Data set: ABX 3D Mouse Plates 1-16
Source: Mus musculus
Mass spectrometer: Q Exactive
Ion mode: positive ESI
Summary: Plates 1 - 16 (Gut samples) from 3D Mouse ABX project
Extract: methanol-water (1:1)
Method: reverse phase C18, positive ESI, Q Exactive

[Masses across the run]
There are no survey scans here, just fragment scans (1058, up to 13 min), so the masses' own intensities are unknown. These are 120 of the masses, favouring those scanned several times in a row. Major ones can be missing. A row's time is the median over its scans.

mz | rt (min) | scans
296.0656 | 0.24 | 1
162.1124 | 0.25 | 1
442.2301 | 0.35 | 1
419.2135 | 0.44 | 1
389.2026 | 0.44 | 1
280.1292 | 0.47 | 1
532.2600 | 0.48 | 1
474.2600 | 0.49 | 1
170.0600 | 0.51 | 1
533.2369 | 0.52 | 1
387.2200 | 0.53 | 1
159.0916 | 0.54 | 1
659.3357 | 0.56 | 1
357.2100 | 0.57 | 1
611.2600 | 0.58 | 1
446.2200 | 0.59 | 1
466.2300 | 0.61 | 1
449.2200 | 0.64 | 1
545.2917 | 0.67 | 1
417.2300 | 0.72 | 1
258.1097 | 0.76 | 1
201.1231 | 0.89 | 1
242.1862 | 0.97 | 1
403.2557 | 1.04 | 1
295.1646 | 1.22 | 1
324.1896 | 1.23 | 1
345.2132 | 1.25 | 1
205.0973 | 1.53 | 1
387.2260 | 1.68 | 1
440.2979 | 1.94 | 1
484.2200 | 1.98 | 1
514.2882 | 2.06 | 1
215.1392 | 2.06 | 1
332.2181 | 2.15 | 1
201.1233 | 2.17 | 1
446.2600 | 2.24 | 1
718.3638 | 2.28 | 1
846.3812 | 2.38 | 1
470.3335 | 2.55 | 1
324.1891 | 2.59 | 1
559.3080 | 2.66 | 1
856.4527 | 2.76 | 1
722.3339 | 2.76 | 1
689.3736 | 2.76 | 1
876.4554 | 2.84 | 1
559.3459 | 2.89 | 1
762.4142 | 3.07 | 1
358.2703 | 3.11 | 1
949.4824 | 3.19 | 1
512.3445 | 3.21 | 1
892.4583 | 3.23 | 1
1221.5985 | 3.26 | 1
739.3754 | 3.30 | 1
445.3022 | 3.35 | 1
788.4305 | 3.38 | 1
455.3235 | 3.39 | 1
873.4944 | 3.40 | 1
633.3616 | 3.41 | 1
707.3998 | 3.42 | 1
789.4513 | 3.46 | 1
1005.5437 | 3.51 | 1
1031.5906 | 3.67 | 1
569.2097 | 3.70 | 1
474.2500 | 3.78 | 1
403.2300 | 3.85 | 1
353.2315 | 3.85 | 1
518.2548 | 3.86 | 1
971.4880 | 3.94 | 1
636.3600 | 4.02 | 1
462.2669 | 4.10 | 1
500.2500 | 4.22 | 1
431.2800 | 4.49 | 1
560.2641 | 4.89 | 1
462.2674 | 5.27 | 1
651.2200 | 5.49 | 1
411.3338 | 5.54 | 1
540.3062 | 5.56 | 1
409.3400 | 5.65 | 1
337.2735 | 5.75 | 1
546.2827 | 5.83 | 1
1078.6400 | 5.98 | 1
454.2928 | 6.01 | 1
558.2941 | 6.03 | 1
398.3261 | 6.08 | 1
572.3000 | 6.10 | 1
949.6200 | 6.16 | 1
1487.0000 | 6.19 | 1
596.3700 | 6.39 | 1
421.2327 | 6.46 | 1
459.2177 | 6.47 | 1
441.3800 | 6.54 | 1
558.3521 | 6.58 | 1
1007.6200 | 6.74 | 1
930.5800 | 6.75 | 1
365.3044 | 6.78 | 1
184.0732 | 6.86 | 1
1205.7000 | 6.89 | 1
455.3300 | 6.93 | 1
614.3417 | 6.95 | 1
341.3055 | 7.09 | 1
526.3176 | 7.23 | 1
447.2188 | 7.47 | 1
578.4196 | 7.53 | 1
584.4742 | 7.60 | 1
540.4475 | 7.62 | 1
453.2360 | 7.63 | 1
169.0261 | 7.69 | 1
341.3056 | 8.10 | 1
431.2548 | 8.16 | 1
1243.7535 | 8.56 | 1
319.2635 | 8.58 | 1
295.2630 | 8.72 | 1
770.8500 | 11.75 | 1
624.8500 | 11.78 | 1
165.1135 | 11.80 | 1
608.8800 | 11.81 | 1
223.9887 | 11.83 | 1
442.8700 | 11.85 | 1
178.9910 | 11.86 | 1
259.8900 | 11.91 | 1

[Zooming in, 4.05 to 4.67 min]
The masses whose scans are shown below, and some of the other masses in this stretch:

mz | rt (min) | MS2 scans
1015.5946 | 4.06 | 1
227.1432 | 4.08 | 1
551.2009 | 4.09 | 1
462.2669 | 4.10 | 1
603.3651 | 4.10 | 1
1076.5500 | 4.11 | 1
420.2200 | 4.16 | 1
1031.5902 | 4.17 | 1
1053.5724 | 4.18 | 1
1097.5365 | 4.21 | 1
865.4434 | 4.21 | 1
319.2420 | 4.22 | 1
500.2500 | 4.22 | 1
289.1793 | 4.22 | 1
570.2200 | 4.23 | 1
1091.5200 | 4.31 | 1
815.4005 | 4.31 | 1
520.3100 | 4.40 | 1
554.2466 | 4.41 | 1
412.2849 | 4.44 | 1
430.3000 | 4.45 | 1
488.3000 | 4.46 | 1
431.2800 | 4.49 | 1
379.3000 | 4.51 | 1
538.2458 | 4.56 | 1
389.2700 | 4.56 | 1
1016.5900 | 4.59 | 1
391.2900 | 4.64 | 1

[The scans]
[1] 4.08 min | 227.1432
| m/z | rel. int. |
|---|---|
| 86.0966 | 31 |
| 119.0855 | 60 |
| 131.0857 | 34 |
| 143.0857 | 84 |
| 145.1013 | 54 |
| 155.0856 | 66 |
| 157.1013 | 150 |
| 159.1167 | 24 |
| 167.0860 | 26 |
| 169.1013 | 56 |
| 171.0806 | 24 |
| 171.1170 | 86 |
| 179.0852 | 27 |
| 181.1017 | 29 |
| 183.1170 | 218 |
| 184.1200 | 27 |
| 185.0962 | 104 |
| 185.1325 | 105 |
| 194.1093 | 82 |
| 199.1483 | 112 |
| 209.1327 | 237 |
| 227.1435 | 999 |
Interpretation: Precursor loses H2O to 209.1327, CO to 199.1483, C2H2O to 185.1325, C3H6 to 185.0962. By mass alone: 171.1170 C13H15+, 169.1013 C13H13+, 159.1167 C12H15+, 157.1013 C12H13+, 155.0856 C12H11+, 145.1013 C11H13+, 143.0857 C11H11+, 131.0857 C10H11+, 119.0855 C9H11+. No formula scored well. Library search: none.

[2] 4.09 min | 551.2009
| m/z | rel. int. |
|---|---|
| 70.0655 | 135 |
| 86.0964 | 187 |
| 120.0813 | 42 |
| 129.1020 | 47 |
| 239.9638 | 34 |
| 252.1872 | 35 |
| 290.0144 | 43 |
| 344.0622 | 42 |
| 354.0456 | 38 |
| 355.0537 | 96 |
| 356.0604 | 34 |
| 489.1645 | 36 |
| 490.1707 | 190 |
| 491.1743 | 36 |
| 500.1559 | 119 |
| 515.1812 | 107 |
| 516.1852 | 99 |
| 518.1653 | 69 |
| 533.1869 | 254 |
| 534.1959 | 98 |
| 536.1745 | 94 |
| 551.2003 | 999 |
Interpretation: Precursor loses 2 H2O to 515.1812. By mass alone: 120.0813 C8H10N+, 86.0964 C5H12N+, 70.0655 C4H8N+. Often a marker: 120.0813 (phenylalanine immonium), 70.0655 (proline immonium); isomers are possible. No formula scored well. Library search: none.

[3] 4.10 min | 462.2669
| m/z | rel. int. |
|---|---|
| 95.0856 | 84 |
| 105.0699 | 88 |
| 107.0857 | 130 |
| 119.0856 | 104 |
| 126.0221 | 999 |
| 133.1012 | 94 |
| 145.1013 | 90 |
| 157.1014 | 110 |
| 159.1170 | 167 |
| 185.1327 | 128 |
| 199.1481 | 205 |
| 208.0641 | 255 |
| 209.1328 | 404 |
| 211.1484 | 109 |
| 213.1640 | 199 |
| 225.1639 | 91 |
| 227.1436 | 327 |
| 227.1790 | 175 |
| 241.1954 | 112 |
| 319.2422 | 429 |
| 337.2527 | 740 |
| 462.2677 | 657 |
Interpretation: Best ion formula, uncertain: C26H40NO4S+.
Peaks: 95.0856: C7H11+ | 105.0699: C8H9+ | 107.0857: C8H11+ | 119.0856: C9H11+ | 126.0221: C2H8NO3S+ | 133.1012: C10H13+ | 145.1013: C11H13+ | 157.1014: C12H13+ | 159.1170: C12H15+ | 185.1327: C14H17+ | 199.1481: C15H19+ | 208.0641: C7H14NO4S+ | 209.1328: C16H17+ | 211.1484: C16H19+ | 213.1640: C16H21+ | 225.1639: C17H21+ | 227.1436: C16H19O+ | 227.1790: C17H23+ | 241.1954: C18H25+ | 319.2422: C24H31+ | 337.2527: C24H33O+ | 462.2677: precursor

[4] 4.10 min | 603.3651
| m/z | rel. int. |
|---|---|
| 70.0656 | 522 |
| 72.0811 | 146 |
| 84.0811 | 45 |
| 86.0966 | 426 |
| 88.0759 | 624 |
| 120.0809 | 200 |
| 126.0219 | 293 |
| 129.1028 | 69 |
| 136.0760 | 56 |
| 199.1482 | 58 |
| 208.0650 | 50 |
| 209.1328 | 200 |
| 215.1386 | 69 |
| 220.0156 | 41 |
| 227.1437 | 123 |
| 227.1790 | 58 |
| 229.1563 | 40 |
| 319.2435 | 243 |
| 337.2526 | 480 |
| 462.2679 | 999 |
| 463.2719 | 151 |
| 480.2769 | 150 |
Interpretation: Best ion formula, uncertain: C26H51N8O6S+. The call may need more than this one scan.
Peaks: 70.0656: C4H8N+ | 72.0811: C4H10N+ | 84.0811: C5H10N+ | 86.0966: C5H12N+ | 88.0759: C4H10NO+ | 120.0809: C8H10N+ | 126.0219: C2H8NO3S+ | 136.0760: C8H10NO+ | 199.1482: C15H19+ | 215.1386: C10H19N2O3+ | 227.1437: C16H19O+ | 227.1790: C17H23+ | 462.2679: C24H38N4O3S+• | 480.2769: C24H40N4O4S+•

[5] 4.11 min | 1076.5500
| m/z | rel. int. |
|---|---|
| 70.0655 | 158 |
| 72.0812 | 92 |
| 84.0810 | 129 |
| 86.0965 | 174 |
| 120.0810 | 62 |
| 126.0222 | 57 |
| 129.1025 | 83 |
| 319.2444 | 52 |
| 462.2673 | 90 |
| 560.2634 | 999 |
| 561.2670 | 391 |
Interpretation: By mass alone: 120.0810 C8H10N+, 86.0965 C5H12N+, 84.0810 C5H10N+, 72.0812 C4H10N+, 70.0655 C4H8N+. Often a marker: 86.0965 (leucine or isoleucine immonium), 70.0655 (proline immonium); isomers are possible. No formula scored well. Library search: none.

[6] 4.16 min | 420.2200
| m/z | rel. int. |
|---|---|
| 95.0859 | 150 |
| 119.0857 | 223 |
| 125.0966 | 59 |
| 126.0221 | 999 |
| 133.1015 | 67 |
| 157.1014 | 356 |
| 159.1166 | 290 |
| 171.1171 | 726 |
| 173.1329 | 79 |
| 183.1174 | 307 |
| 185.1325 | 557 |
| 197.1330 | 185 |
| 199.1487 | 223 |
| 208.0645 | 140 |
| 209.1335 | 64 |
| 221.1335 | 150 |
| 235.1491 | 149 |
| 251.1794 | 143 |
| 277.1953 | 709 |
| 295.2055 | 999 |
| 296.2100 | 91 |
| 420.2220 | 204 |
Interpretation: Candidate ion formulas, none certain: C23H34NO4S+, score 0.83. Top candidate: [M+H]+ of C23H33NO4S. Under C23H34NO4S+: assigned ions: 295.2055 C21H27O+, 277.1953 C21H25+, 251.1794 C19H23+, 235.1491 C18H19+, 221.1335 C17H17+, 209.1335 C16H17+, 208.0645 C7H14NO4S+, 199.1487 C15H19+, 197.1330 C15H17+, 185.1325 C14H17+, 183.1174 C14H15+, 173.1329 C13H17+, 171.1171 C13H15+, 159.1166 C12H15+, 157.1014 C12H13+, 133.1015 C10H13+, 126.0221 C2H8NO3S+, 125.0966 C8H13O+, 119.0857 C9H11+, 95.0859 C7H11+. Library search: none. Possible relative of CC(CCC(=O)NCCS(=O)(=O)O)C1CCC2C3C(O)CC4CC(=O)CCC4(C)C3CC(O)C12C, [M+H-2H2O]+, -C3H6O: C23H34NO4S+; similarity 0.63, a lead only.

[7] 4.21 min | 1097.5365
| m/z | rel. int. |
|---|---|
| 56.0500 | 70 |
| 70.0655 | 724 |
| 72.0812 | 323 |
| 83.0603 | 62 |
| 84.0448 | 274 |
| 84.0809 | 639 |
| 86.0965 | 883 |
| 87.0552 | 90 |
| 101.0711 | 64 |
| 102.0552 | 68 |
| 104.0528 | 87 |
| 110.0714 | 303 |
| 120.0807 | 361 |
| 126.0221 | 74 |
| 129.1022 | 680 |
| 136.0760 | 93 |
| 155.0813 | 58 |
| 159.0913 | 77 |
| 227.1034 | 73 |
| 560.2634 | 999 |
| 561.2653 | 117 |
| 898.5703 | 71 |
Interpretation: By mass alone: 159.0913 C10H11N2+, 136.0760 C8H10NO+, 120.0807 C8H10N+, 110.0714 C5H8N3+, 102.0552 C4H8NO2+, 101.0711 C4H9N2O+, 87.0552 C3H7N2O+, 86.0965 C5H12N+, 84.0809 C5H10N+, 84.0448 C4H6NO+, 83.0603 C4H7N2+, 72.0812 C4H10N+, 70.0655 C4H8N+, 56.0500 C3H6N+. Often a marker: 120.0807 (phenylalanine immonium), 110.0714 (histidine immonium), 86.0965 (leucine or isoleucine immonium); isomers are possible. No formula scored well. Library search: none.

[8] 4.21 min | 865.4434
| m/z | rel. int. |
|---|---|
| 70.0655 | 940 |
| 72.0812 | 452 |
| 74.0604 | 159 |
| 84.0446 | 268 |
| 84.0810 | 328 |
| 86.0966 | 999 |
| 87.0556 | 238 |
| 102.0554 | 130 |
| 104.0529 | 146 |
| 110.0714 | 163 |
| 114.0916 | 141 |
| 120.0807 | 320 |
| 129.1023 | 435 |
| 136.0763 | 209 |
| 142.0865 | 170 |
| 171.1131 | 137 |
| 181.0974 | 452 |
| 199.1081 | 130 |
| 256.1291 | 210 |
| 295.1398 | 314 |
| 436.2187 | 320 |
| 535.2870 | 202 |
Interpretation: By mass alone: 171.1131 C8H15N2O2+, 142.0865 C7H12NO2+, 136.0763 C8H10NO+, 120.0807 C8H10N+, 114.0916 C6H12NO+, 110.0714 C5H8N3+, 102.0554 C4H8NO2+, 87.0556 C3H7N2O+, 86.0966 C5H12N+, 84.0810 C5H10N+, 84.0446 C4H6NO+, 74.0604 C3H8NO+, 72.0812 C4H10N+, 70.0655 C4H8N+. Often a marker: 136.0763 (tyrosine immonium), 120.0807 (phenylalanine immonium), 110.0714 (histidine immonium); isomers are possible. No formula scored well. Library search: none.

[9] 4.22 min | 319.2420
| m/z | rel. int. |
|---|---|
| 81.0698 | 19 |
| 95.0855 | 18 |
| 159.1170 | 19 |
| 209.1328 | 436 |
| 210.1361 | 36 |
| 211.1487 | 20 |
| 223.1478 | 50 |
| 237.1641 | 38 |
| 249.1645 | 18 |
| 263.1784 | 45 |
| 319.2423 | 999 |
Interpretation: Best ion formula, uncertain: C24H31+.
Peaks: 81.0698: C6H9+ | 95.0855: C7H11+ | 159.1170: C12H15+ | 209.1328: C16H17+ | 211.1487: C16H19+ | 223.1478: C17H19+ | 237.1641: C18H21+ | 249.1645: C19H21+ | 319.2423: precursor

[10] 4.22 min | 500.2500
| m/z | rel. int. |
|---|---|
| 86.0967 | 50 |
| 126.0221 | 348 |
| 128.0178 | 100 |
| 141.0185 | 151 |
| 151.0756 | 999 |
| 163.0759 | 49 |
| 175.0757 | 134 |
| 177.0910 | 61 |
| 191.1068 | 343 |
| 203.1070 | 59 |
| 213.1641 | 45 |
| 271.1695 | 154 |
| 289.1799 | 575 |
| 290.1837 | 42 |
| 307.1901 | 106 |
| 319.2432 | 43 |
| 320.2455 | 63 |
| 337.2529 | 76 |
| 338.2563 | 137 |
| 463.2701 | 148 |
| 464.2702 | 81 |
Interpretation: C24H38NO10+; most likely C24H34O10 as [M+NH4]+. No structure assigned.
Peaks: 141.0185: C6H5O4+ | 151.0756: C9H11O2+ | 163.0759: C10H11O2+ | 175.0757: C11H11O2+ | 177.0910: C11H13O2+ | 191.1068: C12H15O2+ | 203.1070: C13H15O2+ | 213.1641: C16H21+ | 271.1695: C18H23O2+ | 289.1799: C18H25O3+ | 307.1901: C18H27O4+

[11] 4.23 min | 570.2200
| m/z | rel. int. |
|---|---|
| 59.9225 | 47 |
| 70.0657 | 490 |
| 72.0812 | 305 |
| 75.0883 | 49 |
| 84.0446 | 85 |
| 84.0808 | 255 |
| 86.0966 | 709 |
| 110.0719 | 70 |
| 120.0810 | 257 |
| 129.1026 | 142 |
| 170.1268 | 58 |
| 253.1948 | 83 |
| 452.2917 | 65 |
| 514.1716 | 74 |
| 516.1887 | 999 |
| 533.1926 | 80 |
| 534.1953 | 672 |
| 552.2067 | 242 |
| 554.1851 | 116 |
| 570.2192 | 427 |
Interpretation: Precursor loses 3 H2O to 516.1887. By mass alone: 120.0810 C8H10N+, 86.0966 C5H12N+, 84.0808 C5H10N+, 84.0446 C4H6NO+, 72.0812 C4H10N+, 70.0657 C4H8N+. Often a marker: 120.0810 (phenylalanine immonium), 86.0966 (leucine or isoleucine immonium), 84.0808 (lysine or pipecolate immonium); isomers are possible. No formula scored well. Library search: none.

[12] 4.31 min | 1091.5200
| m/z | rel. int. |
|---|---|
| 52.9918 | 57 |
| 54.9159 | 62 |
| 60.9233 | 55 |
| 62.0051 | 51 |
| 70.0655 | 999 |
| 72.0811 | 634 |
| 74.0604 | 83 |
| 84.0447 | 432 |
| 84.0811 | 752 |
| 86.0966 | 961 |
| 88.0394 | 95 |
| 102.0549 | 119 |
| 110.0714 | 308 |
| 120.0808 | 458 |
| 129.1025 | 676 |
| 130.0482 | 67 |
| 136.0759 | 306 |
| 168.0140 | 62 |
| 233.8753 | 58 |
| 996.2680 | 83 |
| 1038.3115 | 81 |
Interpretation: By mass alone: 136.0759 C8H10NO+, 120.0808 C8H10N+, 110.0714 C5H8N3+, 102.0549 C4H8NO2+, 88.0394 C3H6NO2+, 86.0966 C5H12N+, 84.0811 C5H10N+, 84.0447 C4H6NO+, 74.0604 C3H8NO+, 72.0811 C4H10N+, 70.0655 C4H8N+. Often a marker: 136.0759 (tyrosine immonium), 120.0808 (phenylalanine immonium), 110.0714 (histidine immonium); isomers are possible. No formula scored well. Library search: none.

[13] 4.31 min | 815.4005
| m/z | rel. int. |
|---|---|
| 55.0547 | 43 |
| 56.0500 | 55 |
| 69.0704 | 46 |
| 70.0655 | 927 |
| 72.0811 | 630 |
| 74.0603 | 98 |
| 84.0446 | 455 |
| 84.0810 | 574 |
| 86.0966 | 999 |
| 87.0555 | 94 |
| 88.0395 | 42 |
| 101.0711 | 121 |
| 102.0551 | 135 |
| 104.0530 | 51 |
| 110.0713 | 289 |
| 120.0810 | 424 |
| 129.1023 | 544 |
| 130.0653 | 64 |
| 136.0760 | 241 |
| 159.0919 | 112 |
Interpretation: By mass alone: 159.0919 C10H11N2+, 136.0760 C8H10NO+, 130.0653 C9H8N+, 120.0810 C8H10N+, 110.0713 C5H8N3+, 102.0551 C4H8NO2+, 101.0711 C4H9N2O+, 87.0555 C3H7N2O+, 86.0966 C5H12N+, 84.0810 C5H10N+, 84.0446 C4H6NO+, 74.0603 C3H8NO+, 72.0811 C4H10N+, 70.0655 C4H8N+, 56.0500 C3H6N+. Often a marker: 136.0760 (tyrosine immonium), 120.0810 (phenylalanine immonium), 110.0713 (histidine immonium); isomers are possible. No formula scored well. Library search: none.

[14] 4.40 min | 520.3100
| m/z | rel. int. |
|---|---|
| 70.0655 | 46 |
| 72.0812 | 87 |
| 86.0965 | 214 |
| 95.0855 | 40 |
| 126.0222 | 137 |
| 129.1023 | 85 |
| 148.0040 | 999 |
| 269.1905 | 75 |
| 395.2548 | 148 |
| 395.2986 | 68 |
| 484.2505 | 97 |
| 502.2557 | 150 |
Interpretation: By mass alone: 86.0965 C5H12N+, 72.0812 C4H10N+. Often a marker: 86.0965 (leucine or isoleucine immonium); isomers are possible. No formula scored well. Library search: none.

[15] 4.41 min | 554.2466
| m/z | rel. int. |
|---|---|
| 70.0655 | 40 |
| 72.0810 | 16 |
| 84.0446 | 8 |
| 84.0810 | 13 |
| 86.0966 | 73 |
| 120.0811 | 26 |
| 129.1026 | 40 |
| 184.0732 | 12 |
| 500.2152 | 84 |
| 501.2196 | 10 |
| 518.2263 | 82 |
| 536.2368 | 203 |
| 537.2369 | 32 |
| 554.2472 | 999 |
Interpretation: Precursor loses H2O to 536.2368, 2 H2O to 518.2263, 3 H2O to 500.2152. Candidate ion formulas, none certain: C27H37N3NaO8+, score 0.54. Top candidate: [M+Na]+ of C27H37N3O8. Under C27H37N3NaO8+: assigned product ions: 536.2368 C27H35N3NaO7+, 120.0811 C8H10N+, 86.0966 C5H12N+, 84.0810 C5H10N+, 84.0446 C4H6NO+, 72.0810 C4H10N+, 70.0655 C4H8N+. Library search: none.

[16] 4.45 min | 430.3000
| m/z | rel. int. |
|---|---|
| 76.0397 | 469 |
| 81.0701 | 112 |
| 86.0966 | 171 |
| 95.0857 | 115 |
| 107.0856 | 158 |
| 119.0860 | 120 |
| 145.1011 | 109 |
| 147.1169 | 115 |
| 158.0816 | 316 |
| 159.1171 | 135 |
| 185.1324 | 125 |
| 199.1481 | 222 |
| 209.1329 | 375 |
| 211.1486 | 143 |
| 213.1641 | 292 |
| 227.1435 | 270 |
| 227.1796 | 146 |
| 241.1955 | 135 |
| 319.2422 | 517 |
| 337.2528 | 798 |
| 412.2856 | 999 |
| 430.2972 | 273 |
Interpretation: By mass alone: 159.1171 C12H15+, 158.0816 C7H12NO3+, 147.1169 C11H15+, 145.1011 C11H13+, 119.0860 C9H11+, 107.0856 C8H11+, 95.0857 C7H11+, 86.0966 C5H12N+, 81.0701 C6H9+, 76.0397 C2H6NO2+. Often a marker: 86.0966 (leucine or isoleucine immonium); isomers are possible. No formula scored well. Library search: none.

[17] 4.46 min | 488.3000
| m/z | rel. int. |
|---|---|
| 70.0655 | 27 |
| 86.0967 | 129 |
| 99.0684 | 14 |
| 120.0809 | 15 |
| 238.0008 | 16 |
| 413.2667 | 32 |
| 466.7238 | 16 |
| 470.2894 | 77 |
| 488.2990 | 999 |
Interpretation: Likely glycocholic acid, CC(CCC(=O)NCC(=O)O)C1CCC2C3C(O)CC4CC(O)CCC4(C)C3CC(O)C12C or a close isomer (C26H43NO6, [M+Na]+). Class: Steroids and steroid derivatives.
Peaks: 70.0655: C4H8N+ | 86.0967: C5H12N+ | 120.0809: C8H10N+ | 413.2667: C24H38NaO4+ | 470.2894: C26H41NNaO5+ | 488.2990: precursor

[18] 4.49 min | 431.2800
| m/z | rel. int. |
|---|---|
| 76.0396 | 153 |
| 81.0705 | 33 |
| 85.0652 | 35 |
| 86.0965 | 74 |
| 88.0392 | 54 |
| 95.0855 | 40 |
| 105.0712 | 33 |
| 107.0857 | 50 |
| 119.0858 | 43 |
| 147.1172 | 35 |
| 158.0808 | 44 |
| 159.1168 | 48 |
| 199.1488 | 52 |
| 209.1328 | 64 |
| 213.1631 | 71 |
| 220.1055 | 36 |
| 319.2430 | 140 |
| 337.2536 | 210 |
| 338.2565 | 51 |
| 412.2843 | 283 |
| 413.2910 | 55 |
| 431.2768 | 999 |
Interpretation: By mass alone: 159.1168 C12H15+, 147.1172 C11H15+, 119.0858 C9H11+, 107.0857 C8H11+, 95.0855 C7H11+, 88.0392 C3H6NO2+, 86.0965 C5H12N+, 85.0652 C5H9O+, 81.0705 C6H9+, 76.0396 C2H6NO2+. Often a marker: 86.0965 (leucine or isoleucine immonium); isomers are possible. No formula scored well. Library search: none.

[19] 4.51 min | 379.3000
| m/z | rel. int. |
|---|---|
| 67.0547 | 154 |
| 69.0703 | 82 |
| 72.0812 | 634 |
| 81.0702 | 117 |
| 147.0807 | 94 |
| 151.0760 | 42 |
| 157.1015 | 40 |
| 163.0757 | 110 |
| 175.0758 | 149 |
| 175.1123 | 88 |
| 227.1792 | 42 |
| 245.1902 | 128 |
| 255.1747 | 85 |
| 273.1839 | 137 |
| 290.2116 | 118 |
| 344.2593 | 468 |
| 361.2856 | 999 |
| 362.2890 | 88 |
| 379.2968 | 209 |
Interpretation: By mass alone: 81.0702 C6H9+, 72.0812 C4H10N+, 69.0703 C5H9+, 67.0547 C5H7+. No formula scored well. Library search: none.

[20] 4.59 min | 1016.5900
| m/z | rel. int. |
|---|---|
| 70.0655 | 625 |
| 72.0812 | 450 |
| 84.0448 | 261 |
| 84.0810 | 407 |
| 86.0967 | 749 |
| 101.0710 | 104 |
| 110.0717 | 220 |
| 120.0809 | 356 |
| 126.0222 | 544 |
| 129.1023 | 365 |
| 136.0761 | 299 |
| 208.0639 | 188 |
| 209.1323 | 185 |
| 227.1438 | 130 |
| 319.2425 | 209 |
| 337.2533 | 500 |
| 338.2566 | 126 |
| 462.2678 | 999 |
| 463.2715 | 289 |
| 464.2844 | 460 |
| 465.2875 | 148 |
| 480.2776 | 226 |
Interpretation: By mass alone: 136.0761 C8H10NO+, 120.0809 C8H10N+, 110.0717 C5H8N3+, 101.0710 C4H9N2O+, 86.0967 C5H12N+, 84.0810 C5H10N+, 84.0448 C4H6NO+, 72.0812 C4H10N+, 70.0655 C4H8N+. Often a marker: 136.0761 (tyrosine immonium), 120.0809 (phenylalanine immonium), 110.0717 (histidine immonium); isomers are possible. No formula scored well. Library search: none.

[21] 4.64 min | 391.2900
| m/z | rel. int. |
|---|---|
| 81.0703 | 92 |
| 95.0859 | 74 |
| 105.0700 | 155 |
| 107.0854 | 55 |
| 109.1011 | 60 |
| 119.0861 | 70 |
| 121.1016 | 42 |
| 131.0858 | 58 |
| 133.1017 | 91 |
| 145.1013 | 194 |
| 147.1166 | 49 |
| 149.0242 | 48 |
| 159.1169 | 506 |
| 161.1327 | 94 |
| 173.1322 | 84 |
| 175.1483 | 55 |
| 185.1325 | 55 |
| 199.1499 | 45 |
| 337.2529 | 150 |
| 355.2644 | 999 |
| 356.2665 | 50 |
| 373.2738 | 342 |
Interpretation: By mass alone: 173.1322 C13H17+, 161.1327 C12H17+, 159.1169 C12H15+, 145.1013 C11H13+, 133.1017 C10H13+, 131.0858 C10H11+, 119.0861 C9H11+, 109.1011 C8H13+, 107.0854 C8H11+, 105.0700 C8H9+, 95.0859 C7H11+, 81.0703 C6H9+. No formula scored well. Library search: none.

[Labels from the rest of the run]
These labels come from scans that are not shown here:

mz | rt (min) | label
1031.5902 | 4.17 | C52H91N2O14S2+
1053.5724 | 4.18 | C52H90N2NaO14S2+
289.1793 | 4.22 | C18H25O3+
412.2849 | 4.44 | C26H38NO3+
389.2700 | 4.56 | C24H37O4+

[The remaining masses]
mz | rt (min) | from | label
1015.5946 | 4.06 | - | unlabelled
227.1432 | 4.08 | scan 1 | unlabelled
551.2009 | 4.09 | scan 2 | unlabelled
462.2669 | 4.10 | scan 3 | tentatively C26H40NO4S+
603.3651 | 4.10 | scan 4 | tentatively C26H51N8O6S+
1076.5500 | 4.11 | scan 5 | unlabelled
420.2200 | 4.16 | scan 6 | unlabelled
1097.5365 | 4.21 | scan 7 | unlabelled
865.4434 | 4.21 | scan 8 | unlabelled
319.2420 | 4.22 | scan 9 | tentatively C24H31+
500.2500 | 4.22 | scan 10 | probably C24H34O10 [M+NH4]+
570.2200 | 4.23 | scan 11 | unlabelled
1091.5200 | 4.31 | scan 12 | unlabelled
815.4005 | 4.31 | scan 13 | unlabelled
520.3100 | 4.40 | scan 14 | unlabelled
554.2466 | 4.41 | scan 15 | unlabelled
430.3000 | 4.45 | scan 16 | unlabelled
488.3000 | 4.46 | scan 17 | likely glycocholic acid or an isomer, C26H43NO6 [M+Na]+
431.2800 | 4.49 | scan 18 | unlabelled
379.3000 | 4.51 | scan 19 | unlabelled
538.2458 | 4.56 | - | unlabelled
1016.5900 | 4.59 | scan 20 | unlabelled
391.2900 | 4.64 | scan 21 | unlabelled